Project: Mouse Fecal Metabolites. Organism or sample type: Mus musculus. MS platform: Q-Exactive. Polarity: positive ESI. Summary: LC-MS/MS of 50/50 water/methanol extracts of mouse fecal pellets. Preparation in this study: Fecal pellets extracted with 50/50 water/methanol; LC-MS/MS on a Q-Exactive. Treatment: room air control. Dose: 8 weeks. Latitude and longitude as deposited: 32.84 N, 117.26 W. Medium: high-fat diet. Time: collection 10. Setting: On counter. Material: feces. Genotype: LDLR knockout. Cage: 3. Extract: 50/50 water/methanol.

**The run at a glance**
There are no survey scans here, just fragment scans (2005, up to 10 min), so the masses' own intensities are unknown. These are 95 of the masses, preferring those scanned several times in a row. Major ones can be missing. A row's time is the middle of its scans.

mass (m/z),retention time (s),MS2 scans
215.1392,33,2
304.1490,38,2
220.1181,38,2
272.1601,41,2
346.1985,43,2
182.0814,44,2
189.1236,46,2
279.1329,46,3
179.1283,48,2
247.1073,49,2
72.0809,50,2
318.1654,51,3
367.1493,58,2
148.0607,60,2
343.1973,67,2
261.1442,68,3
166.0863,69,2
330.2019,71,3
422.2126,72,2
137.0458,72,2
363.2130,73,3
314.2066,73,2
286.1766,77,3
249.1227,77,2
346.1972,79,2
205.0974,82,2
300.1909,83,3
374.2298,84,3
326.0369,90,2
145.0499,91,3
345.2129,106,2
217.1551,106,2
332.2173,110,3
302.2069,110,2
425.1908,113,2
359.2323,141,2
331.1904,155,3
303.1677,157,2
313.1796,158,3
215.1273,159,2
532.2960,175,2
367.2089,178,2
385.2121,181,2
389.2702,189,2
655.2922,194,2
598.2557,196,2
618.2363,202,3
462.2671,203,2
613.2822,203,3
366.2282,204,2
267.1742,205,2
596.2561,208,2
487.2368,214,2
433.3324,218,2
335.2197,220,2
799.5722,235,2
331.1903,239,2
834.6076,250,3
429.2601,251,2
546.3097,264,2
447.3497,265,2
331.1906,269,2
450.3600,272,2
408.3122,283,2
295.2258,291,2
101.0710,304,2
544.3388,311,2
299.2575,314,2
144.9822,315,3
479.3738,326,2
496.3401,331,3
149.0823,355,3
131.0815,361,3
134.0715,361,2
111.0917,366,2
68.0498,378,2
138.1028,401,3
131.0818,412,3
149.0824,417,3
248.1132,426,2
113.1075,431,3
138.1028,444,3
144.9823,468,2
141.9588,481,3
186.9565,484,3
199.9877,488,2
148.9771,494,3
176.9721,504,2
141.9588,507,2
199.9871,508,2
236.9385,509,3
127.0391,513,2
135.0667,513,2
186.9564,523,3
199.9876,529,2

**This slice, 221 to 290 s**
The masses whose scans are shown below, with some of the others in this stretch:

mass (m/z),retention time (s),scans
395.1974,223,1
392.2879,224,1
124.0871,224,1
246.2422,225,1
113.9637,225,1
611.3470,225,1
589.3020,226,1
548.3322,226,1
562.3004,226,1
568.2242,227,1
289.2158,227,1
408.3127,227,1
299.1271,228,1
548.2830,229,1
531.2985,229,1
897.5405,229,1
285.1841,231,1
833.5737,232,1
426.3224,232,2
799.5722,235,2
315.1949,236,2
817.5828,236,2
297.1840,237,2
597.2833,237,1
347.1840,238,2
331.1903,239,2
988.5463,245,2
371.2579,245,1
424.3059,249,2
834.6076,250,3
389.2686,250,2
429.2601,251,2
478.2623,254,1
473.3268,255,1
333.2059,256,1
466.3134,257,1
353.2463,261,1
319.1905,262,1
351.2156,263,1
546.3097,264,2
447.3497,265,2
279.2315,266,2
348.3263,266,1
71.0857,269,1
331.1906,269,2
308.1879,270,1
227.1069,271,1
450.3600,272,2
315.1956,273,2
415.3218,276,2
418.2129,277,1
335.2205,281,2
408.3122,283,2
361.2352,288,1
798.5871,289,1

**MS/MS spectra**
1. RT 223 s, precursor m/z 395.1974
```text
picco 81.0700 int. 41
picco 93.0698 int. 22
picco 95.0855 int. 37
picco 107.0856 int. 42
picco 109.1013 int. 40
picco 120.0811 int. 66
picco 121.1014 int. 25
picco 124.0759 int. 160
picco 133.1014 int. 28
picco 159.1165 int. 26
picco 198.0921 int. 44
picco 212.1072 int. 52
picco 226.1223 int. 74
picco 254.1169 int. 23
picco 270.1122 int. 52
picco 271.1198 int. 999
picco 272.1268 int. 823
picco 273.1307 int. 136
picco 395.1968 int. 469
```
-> Tentative composition C23H27N2O4+.
Fragment ions: 81.0700 = C6H9+; 107.0856 = C8H11+; 109.1013 = C8H13+; 120.0811 = C8H10N+; 124.0759 = C7H10NO+; 198.0921 = C13H12NO+; 212.1072 = C14H14NO+; 226.1223 = C15H16NO+; 270.1122 = C16H16NO3+; 271.1198 = C16H17NO3+•; 272.1268 = C16H18NO3+; 395.1968 = C23H27N2O4+ precursor

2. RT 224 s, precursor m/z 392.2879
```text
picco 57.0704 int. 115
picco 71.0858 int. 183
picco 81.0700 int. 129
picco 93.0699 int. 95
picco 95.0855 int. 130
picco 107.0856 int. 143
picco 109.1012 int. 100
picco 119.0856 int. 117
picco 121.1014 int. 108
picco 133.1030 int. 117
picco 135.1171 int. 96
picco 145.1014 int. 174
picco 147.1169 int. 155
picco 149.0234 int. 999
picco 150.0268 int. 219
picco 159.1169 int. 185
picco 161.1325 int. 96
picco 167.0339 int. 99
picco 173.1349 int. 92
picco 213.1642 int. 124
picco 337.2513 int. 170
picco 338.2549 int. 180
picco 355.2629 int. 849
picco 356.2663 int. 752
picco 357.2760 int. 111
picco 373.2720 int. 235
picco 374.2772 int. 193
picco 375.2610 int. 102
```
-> Composition C24H39O4+; not identified further. Likely class: Steroids and steroid derivatives. What was isolated is the M+1 isotope of that ion.

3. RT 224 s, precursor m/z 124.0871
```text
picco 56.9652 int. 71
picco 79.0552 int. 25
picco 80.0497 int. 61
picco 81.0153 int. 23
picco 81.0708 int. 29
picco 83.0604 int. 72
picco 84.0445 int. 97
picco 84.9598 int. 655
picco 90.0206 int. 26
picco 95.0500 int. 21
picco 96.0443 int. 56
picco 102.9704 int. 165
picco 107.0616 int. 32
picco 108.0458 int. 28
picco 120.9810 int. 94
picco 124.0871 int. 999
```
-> Tentative composition C6H10N3+. This spectrum alone may not be enough to confirm it.

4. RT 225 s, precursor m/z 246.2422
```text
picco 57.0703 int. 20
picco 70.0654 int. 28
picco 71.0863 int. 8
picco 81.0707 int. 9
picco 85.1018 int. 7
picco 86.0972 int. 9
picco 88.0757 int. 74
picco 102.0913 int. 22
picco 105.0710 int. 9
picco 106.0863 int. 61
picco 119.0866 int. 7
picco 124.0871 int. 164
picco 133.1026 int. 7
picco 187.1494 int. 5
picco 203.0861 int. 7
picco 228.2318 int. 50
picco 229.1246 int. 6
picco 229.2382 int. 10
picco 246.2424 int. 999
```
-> Composition C14H32NO2+; not identified further. Likely class: Fatty Acyls.
Fragment ions: 57.0703 = C4H9+; 71.0863 = C5H11+; 81.0707 = C6H9+; 85.1018 = C6H13+; 228.2318 = C14H30NO+ (H2O lost); 246.2424 = C14H32NO2+ precursor

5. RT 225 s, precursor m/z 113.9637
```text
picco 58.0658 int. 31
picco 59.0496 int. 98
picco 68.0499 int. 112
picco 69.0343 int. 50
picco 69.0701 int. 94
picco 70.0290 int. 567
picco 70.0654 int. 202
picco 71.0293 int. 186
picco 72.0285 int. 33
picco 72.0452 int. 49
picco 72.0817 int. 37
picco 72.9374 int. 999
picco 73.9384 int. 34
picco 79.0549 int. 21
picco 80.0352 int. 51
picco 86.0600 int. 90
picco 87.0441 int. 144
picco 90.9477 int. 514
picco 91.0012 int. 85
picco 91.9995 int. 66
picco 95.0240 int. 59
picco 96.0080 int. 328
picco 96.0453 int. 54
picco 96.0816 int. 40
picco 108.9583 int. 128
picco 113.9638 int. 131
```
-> Reads as iron adduct ion (FeC2H4NO+).

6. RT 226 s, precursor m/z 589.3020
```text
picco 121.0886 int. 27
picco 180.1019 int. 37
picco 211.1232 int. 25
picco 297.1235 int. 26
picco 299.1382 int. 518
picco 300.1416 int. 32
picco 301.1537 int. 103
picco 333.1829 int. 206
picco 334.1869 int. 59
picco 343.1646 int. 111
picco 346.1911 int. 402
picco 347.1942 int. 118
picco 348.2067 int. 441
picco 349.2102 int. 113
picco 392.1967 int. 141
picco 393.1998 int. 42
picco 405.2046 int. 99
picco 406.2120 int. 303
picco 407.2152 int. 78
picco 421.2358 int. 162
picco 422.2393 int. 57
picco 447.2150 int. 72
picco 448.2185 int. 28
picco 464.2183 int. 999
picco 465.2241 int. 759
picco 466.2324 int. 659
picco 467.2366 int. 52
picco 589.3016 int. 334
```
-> C33H41N4O6+; most likely C33H40N4O6 as [M+H]+. No structure assigned. Likely class: Tetrapyrroles and derivatives.
Fragment ions: 299.1382 = C17H19N2O3+; 301.1537 = C17H21N2O3+; 343.1646 = C19H23N2O4+; 346.1911 = C22H24N3O+; 348.2067 = C22H26N3O+; 392.1967 = C23H26N3O3+; 406.2120 = C24H28N3O3+; 447.2150 = C28H31O5+; 464.2183 = C26H30N3O5+; 465.2241 = C26H31N3O5+•; 466.2324 = C26H32N3O5+; 589.3016 = C33H41N4O6+ precursor
Candidates for C33H40N4O6 [M+H]+, with the chance of each: 0.13 CC=C1C(=CC2=NC(=Cc3[nH]c(CC4NC(=O)C(CC)=C4C)c(C)c3CCC(=O)O)C(CCC(=O)O)=C2C)NC(=O)C1C (in silico); 0.87 not listed

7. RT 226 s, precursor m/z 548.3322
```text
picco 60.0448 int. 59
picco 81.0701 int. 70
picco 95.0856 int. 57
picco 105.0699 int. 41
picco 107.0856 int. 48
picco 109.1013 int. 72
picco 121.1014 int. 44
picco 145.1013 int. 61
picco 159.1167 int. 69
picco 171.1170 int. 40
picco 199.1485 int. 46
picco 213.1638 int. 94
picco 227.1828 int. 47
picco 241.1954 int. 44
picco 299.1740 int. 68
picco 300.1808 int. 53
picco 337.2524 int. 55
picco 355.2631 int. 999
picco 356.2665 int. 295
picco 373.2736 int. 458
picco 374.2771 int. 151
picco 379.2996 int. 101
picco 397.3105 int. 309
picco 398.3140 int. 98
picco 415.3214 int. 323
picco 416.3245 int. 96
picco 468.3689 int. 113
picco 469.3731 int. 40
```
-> Losses from the precursor: HPO3 to 468.3689. Fragments with one fitting formula: 159.1167 C12H15+, 145.1013 C11H13+, 109.1013 C8H13+, 95.0856 C7H11+, 81.0701 C6H9+, 60.0448 C2H6NO+. Tentative formulas, best first: C25H52NNaO8P+ 0.12. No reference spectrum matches.

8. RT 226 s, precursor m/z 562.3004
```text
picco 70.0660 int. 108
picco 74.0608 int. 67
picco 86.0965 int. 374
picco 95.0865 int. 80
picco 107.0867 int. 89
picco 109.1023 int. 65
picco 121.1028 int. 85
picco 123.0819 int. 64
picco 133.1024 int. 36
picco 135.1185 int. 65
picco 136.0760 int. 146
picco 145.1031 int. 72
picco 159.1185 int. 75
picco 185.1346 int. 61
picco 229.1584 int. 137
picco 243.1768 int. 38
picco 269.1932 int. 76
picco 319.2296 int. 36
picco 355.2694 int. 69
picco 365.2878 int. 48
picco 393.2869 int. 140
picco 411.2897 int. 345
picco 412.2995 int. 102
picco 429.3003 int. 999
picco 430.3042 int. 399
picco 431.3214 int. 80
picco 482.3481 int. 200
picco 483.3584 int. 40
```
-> Composition C27H48NO9S+; not identified further.

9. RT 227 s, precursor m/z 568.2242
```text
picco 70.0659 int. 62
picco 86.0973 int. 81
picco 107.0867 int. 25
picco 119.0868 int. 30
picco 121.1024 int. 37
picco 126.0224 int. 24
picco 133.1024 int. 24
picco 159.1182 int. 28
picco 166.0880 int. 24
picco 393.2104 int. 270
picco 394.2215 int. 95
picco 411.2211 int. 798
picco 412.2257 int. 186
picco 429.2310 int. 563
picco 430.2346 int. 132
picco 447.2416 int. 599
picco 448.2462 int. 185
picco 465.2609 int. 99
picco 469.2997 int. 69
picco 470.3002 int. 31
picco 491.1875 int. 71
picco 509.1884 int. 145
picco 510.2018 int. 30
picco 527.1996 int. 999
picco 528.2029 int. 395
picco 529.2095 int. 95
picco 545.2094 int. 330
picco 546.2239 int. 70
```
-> Fragments with one fitting formula: 86.0973 C5H12N+, 70.0659 C4H8N+. No confident formula. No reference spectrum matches.

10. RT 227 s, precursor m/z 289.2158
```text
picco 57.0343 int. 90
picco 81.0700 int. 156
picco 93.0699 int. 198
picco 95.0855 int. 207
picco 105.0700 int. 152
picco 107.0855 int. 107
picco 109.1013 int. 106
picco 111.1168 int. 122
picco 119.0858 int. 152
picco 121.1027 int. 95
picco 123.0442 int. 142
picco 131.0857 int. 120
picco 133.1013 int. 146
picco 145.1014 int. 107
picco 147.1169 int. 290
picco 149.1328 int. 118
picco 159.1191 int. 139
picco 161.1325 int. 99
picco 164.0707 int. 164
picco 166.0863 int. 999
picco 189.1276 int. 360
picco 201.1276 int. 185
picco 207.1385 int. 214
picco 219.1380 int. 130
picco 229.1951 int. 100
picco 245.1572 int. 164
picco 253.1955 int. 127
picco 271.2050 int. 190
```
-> Composition C19H29O2+; not identified further. A better scan would help confirm this.
Fragment ions: 57.0343 = C3H5O+; 81.0700 = C6H9+; 93.0699 = C7H9+; 95.0855 = C7H11+; 105.0700 = C8H9+; 107.0855 = C8H11+; 109.1013 = C8H13+; 111.1168 = C8H15+; 119.0858 = C9H11+; 123.0442 = C7H7O2+; 131.0857 = C10H11+; 133.1013 = C10H13+; 145.1014 = C11H13+; 147.1169 = C11H15+; 149.1328 = C11H17+; 161.1325 = C12H17+; 189.1276 = C13H17O+; 201.1276 = C14H17O+ (C5H12O lost); 207.1385 = C13H19O2+ (C6H10 lost); 219.1380 = C14H19O2+ (C5H10 lost); 229.1951 = C17H25+ (C2H4O2 lost); 253.1955 = C19H25+ (2 H2O lost); 271.2050 = C19H27O+ (H2O lost)

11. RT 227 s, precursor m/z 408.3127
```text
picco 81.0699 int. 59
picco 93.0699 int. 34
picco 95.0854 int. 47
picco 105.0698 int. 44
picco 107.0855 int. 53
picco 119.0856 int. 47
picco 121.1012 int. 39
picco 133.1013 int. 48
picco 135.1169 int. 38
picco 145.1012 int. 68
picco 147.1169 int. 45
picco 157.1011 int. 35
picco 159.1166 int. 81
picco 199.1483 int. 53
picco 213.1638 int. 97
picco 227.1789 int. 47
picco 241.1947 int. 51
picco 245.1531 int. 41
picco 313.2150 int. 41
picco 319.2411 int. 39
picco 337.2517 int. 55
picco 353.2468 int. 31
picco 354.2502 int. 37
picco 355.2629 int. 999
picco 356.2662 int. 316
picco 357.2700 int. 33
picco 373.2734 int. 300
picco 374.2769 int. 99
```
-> Tentatively 7alpha-hydroxy-3-oxo-5beta-cholan-24-oate, CC(CCC(=O)O)C1CCC2C3C(O)CC4CC(=O)CCC4(C)C3CCC12C or a related isomer (C24H38O4, [M+NH4]+). Likely class: Steroids and steroid derivatives.
Fragment ions: 81.0699 = C6H9+; 95.0854 = C7H11+; 105.0698 = C8H9+; 107.0855 = C8H11+; 119.0856 = C9H11+; 133.1013 = C10H13+; 145.1012 = C11H13+; 147.1169 = C11H15+; 159.1166 = C12H15+; 199.1483 = C15H19+; 213.1638 = C16H21+; 313.2150 = C21H29O2+; 337.2517 = C24H33O+; 355.2629 = C24H35O2+ (2 H2O + NH3 lost); 373.2734 = C24H37O3+ (H2O + NH3 lost)

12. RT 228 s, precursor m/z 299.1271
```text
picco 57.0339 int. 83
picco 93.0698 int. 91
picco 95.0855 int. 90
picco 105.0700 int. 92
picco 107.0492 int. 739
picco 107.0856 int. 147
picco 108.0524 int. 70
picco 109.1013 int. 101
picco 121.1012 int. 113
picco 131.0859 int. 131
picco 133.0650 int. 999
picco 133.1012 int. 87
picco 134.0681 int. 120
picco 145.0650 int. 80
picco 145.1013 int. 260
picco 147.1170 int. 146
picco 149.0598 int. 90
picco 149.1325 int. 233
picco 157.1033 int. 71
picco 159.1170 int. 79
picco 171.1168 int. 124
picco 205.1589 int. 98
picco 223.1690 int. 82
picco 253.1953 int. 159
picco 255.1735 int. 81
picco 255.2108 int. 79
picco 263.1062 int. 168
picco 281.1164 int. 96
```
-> Likely Enterolactone, O=C1OCC(Cc2cccc(O)c2)C1Cc1cccc(O)c1 (C18H18O4, [M+H]+). Likely class: Furanoid lignans.
Fragment ions: 57.0339 = C3H5O+; 93.0698 = C7H9+; 95.0855 = C7H11+; 105.0700 = C8H9+; 107.0492 = C7H7O+ from *Cc1cccc(O)c1; 107.0856 = C8H11+; 109.1013 = C8H13+; 121.1012 = C9H13+; 131.0859 = C10H11+; 133.0650 = C9H9O+; 133.1012 = C10H13+; 145.0650 = C10H9O+; 145.1013 = C11H13+; 147.1170 = C11H15+; 149.0598 = C9H9O2+; 159.1170 = C12H15+; 171.1168 = C13H15+; 263.1062 = C18H15O2+ (2 H2O lost); 281.1164 = C18H17O3+ (H2O lost)
Candidates for C18H18O4 [M+H]+, with the chance of each: 0.75 Enterolactone, O=C1OCC(Cc2cccc(O)c2)C1Cc1cccc(O)c1; 0.04 4,5-bis[(3-hydroxyphenyl)methyl]oxolan-3-one, O=C1COC(Cc2cccc(O)c2)C1Cc1cccc(O)c1; 0.21 not listed

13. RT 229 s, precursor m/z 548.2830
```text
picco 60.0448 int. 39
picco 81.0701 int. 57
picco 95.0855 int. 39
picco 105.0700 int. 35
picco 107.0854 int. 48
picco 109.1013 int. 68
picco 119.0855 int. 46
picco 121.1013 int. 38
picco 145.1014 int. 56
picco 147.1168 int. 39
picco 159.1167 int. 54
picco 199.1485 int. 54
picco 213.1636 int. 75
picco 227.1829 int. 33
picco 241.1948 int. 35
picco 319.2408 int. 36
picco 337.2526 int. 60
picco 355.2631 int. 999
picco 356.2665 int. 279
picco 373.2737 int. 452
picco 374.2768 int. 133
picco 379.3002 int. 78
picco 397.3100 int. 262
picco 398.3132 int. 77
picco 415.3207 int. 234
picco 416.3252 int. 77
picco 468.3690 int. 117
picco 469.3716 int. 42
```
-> Fragments with one fitting formula: 159.1167 C12H15+, 145.1014 C11H13+, 109.1013 C8H13+, 81.0701 C6H9+. No confident formula. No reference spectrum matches.

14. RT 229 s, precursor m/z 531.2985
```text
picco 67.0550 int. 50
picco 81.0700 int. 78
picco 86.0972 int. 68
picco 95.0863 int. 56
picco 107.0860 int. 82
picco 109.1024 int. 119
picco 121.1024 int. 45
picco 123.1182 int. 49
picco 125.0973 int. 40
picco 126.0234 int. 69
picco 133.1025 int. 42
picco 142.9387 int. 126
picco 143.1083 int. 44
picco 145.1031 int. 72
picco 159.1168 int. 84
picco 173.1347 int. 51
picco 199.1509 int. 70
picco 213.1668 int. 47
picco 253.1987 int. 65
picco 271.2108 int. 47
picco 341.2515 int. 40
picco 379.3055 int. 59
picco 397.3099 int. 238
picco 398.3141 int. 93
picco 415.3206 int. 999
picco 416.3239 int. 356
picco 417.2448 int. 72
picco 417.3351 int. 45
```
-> Tentative composition C27H47O8S+. This ion alone may not settle the call.

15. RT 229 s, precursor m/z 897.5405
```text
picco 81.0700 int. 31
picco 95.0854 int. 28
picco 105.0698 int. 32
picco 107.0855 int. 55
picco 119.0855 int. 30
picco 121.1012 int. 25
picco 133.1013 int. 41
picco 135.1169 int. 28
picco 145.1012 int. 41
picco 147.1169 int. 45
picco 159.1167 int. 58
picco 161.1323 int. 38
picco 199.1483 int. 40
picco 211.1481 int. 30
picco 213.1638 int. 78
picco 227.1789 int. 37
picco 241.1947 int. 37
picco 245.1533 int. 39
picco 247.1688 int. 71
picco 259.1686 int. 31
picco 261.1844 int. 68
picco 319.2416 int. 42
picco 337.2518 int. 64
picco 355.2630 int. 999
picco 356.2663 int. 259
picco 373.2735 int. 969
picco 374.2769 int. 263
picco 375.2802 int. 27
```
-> Fragments with one fitting formula: 159.1167 C12H15+, 107.0855 C8H11+. No confident formula. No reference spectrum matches.

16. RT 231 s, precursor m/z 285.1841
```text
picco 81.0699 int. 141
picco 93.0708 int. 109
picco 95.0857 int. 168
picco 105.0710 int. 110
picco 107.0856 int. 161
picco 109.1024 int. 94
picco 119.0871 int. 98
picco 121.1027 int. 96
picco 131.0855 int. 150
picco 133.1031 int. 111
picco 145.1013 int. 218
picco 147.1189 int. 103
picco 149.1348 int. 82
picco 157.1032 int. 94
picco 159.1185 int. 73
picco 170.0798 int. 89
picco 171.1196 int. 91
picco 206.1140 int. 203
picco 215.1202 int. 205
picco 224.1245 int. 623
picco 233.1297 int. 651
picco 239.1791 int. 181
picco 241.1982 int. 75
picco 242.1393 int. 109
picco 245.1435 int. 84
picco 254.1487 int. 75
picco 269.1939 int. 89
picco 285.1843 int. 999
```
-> Composition C19H25O2+; not identified further. A better scan would help confirm this.

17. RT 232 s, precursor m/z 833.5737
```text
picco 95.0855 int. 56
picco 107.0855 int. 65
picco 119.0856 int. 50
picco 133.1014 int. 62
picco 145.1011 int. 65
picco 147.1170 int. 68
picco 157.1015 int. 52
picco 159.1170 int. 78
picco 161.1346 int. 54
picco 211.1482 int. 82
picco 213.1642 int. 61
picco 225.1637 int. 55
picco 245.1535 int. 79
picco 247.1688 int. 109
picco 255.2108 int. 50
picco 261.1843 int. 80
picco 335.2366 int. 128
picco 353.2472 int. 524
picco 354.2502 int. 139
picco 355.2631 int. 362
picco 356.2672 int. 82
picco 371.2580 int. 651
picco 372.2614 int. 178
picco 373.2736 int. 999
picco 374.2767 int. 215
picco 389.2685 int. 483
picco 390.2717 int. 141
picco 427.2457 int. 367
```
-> Fragments with one fitting formula: 159.1170 C12H15+, 157.1015 C12H13+, 147.1170 C11H15+, 145.1011 C11H13+, 133.1014 C10H13+, 107.0855 C8H11+, 95.0855 C7H11+. No confident formula. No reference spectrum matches.

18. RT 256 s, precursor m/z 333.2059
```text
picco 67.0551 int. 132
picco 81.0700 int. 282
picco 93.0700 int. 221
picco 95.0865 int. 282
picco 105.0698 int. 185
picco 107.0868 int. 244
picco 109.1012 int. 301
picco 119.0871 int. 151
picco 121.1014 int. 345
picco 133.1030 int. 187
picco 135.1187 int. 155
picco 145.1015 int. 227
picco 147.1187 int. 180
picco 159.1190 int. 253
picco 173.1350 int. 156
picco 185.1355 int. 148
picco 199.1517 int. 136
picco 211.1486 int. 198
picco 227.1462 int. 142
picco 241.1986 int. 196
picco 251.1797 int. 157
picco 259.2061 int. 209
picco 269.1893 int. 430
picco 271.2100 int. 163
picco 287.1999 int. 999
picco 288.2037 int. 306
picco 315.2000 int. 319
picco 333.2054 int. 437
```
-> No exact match. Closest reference: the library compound, CC1(C(=O)O)CCCC2(C)C1CCC13CC(CCC21)C1(CO)OC31 ([M+H-H2O]+ 317.2111), shifted by +15.9949 (+O). Ion formula C20H29O4+. The formula is firmer than the structure.
Fragment ions: 81.0700 = C6H9+; 93.0700 = C7H9+; 95.0865 = C7H11+; 105.0698 = C8H9+; 109.1012 = C8H13+; 121.1014 = C9H13+; 145.1015 = C11H13+; 211.1486 = C16H19+; 259.2061 = C18H27O+ (C2H2O3 lost); 269.1893 = C19H25O+ (CH2O2 + H2O lost); 287.1999 = C19H27O2+ (CH2O2 lost); 333.2054 = C20H29O4+ precursor

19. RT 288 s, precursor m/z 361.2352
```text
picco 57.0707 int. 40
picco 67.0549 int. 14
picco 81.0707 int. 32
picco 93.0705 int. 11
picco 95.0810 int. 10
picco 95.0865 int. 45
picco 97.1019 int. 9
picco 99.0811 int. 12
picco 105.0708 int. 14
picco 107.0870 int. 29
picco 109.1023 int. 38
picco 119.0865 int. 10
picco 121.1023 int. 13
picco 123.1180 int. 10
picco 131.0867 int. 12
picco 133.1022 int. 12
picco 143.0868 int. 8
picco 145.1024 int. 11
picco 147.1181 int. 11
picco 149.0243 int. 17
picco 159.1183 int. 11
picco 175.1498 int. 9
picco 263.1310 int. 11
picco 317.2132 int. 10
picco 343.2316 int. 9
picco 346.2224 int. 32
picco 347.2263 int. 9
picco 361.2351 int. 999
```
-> C20H34NaO4+; most likely C20H34O4 as [M+Na]+. No structure assigned.
Fragment ions: 57.0707 = C4H9+; 67.0549 = C5H7+; 81.0707 = C6H9+; 93.0705 = C7H9+; 95.0865 = C7H11+; 97.1019 = C7H13+; 99.0811 = C6H11O+; 105.0708 = C8H9+; 109.1023 = C8H13+; 119.0865 = C9H11+; 121.1023 = C9H13+; 123.1180 = C9H15+; 131.0867 = C10H11+; 133.1022 = C10H13+; 361.2351 = C20H34NaO4+ precursor

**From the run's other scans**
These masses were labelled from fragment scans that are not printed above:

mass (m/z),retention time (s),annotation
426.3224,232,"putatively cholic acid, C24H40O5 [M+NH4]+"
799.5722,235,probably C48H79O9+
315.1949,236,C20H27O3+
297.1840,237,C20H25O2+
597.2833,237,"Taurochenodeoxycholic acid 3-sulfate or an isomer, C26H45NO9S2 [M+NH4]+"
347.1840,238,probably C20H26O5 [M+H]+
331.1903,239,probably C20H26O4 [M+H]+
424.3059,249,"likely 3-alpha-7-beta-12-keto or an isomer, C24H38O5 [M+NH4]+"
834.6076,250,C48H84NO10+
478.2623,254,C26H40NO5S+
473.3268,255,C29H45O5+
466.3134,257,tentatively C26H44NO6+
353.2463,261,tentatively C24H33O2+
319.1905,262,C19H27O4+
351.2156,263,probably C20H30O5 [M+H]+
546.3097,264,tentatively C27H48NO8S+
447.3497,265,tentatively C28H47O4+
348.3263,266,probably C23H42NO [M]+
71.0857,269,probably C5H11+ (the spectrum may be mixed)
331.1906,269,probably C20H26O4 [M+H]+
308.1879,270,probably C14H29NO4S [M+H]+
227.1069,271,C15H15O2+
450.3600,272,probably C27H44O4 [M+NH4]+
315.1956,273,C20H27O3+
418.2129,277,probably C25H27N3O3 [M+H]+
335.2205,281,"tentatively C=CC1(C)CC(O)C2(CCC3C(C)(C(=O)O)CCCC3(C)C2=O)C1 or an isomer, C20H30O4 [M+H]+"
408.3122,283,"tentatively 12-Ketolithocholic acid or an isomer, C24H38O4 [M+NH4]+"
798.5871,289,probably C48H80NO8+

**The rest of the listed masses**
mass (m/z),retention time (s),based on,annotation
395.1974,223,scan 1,tentatively C23H27N2O4+
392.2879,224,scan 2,perhaps an isotope peak of C24H39O4+
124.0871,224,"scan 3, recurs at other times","tentatively C6H10N3+ (perhaps background, or a peak's tail)"
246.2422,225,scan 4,C14H32NO2+
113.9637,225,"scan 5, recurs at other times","probably an iron adduct ion (perhaps background, or a peak's tail)"
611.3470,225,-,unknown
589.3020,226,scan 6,probably C33H40N4O6 [M+H]+
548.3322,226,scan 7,unknown
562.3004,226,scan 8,probably C27H48NO9S+
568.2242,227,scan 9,unknown
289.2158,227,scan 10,probably C19H29O2+
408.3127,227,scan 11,"tentatively 7alpha-hydroxy-3-oxo-5beta-cholan-24-oate or an isomer, C24H38O4 [M+NH4]+"
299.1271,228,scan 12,"likely Enterolactone, C18H18O4 [M+H]+"
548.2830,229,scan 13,unknown
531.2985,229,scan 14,tentatively C27H47O8S+
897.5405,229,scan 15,unknown
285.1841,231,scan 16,probably C19H25O2+
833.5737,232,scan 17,unknown
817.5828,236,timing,probably [2M+H]+ of the molecule that gives 426.3224 (putatively cholic acid)
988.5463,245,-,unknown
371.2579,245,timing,probably [M+H-2H2O]+ of the molecule that gives 424.3059 (likely 3-alpha-7-beta-12-keto or an isomer)
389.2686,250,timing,probably [M+H-H2O]+ of the molecule that gives 424.3059 (likely 3-alpha-7-beta-12-keto or an isomer)
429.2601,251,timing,probably [M+Na]+ of the molecule that gives 424.3059 (likely 3-alpha-7-beta-12-keto or an isomer)
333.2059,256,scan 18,C20H29O4+
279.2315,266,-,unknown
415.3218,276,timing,probably [M+H-H2O]+ of the molecule that gives 450.3600 (C27H44O4)
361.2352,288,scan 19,probably C20H34O4 [M+Na]+

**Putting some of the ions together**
- At 232 s, 2 masses probably come from one molecule, putatively cholic acid (C24H40O5): 426.3224 [M+NH4]+ and 817.5828 [2M+H]+.
- At 249 s, 4 masses probably come from one molecule, likely 3-alpha-7-beta-12-keto or an isomer (C24H38O5): 424.3059 [M+NH4]+, 429.2601 [M+Na]+, 389.2686 [M+H-H2O]+ and 371.2579 [M+H-2H2O]+.
- At 272 s, 2 masses probably come from one molecule, C27H44O4: 450.3600 [M+NH4]+ and 415.3218 [M+H-H2O]+.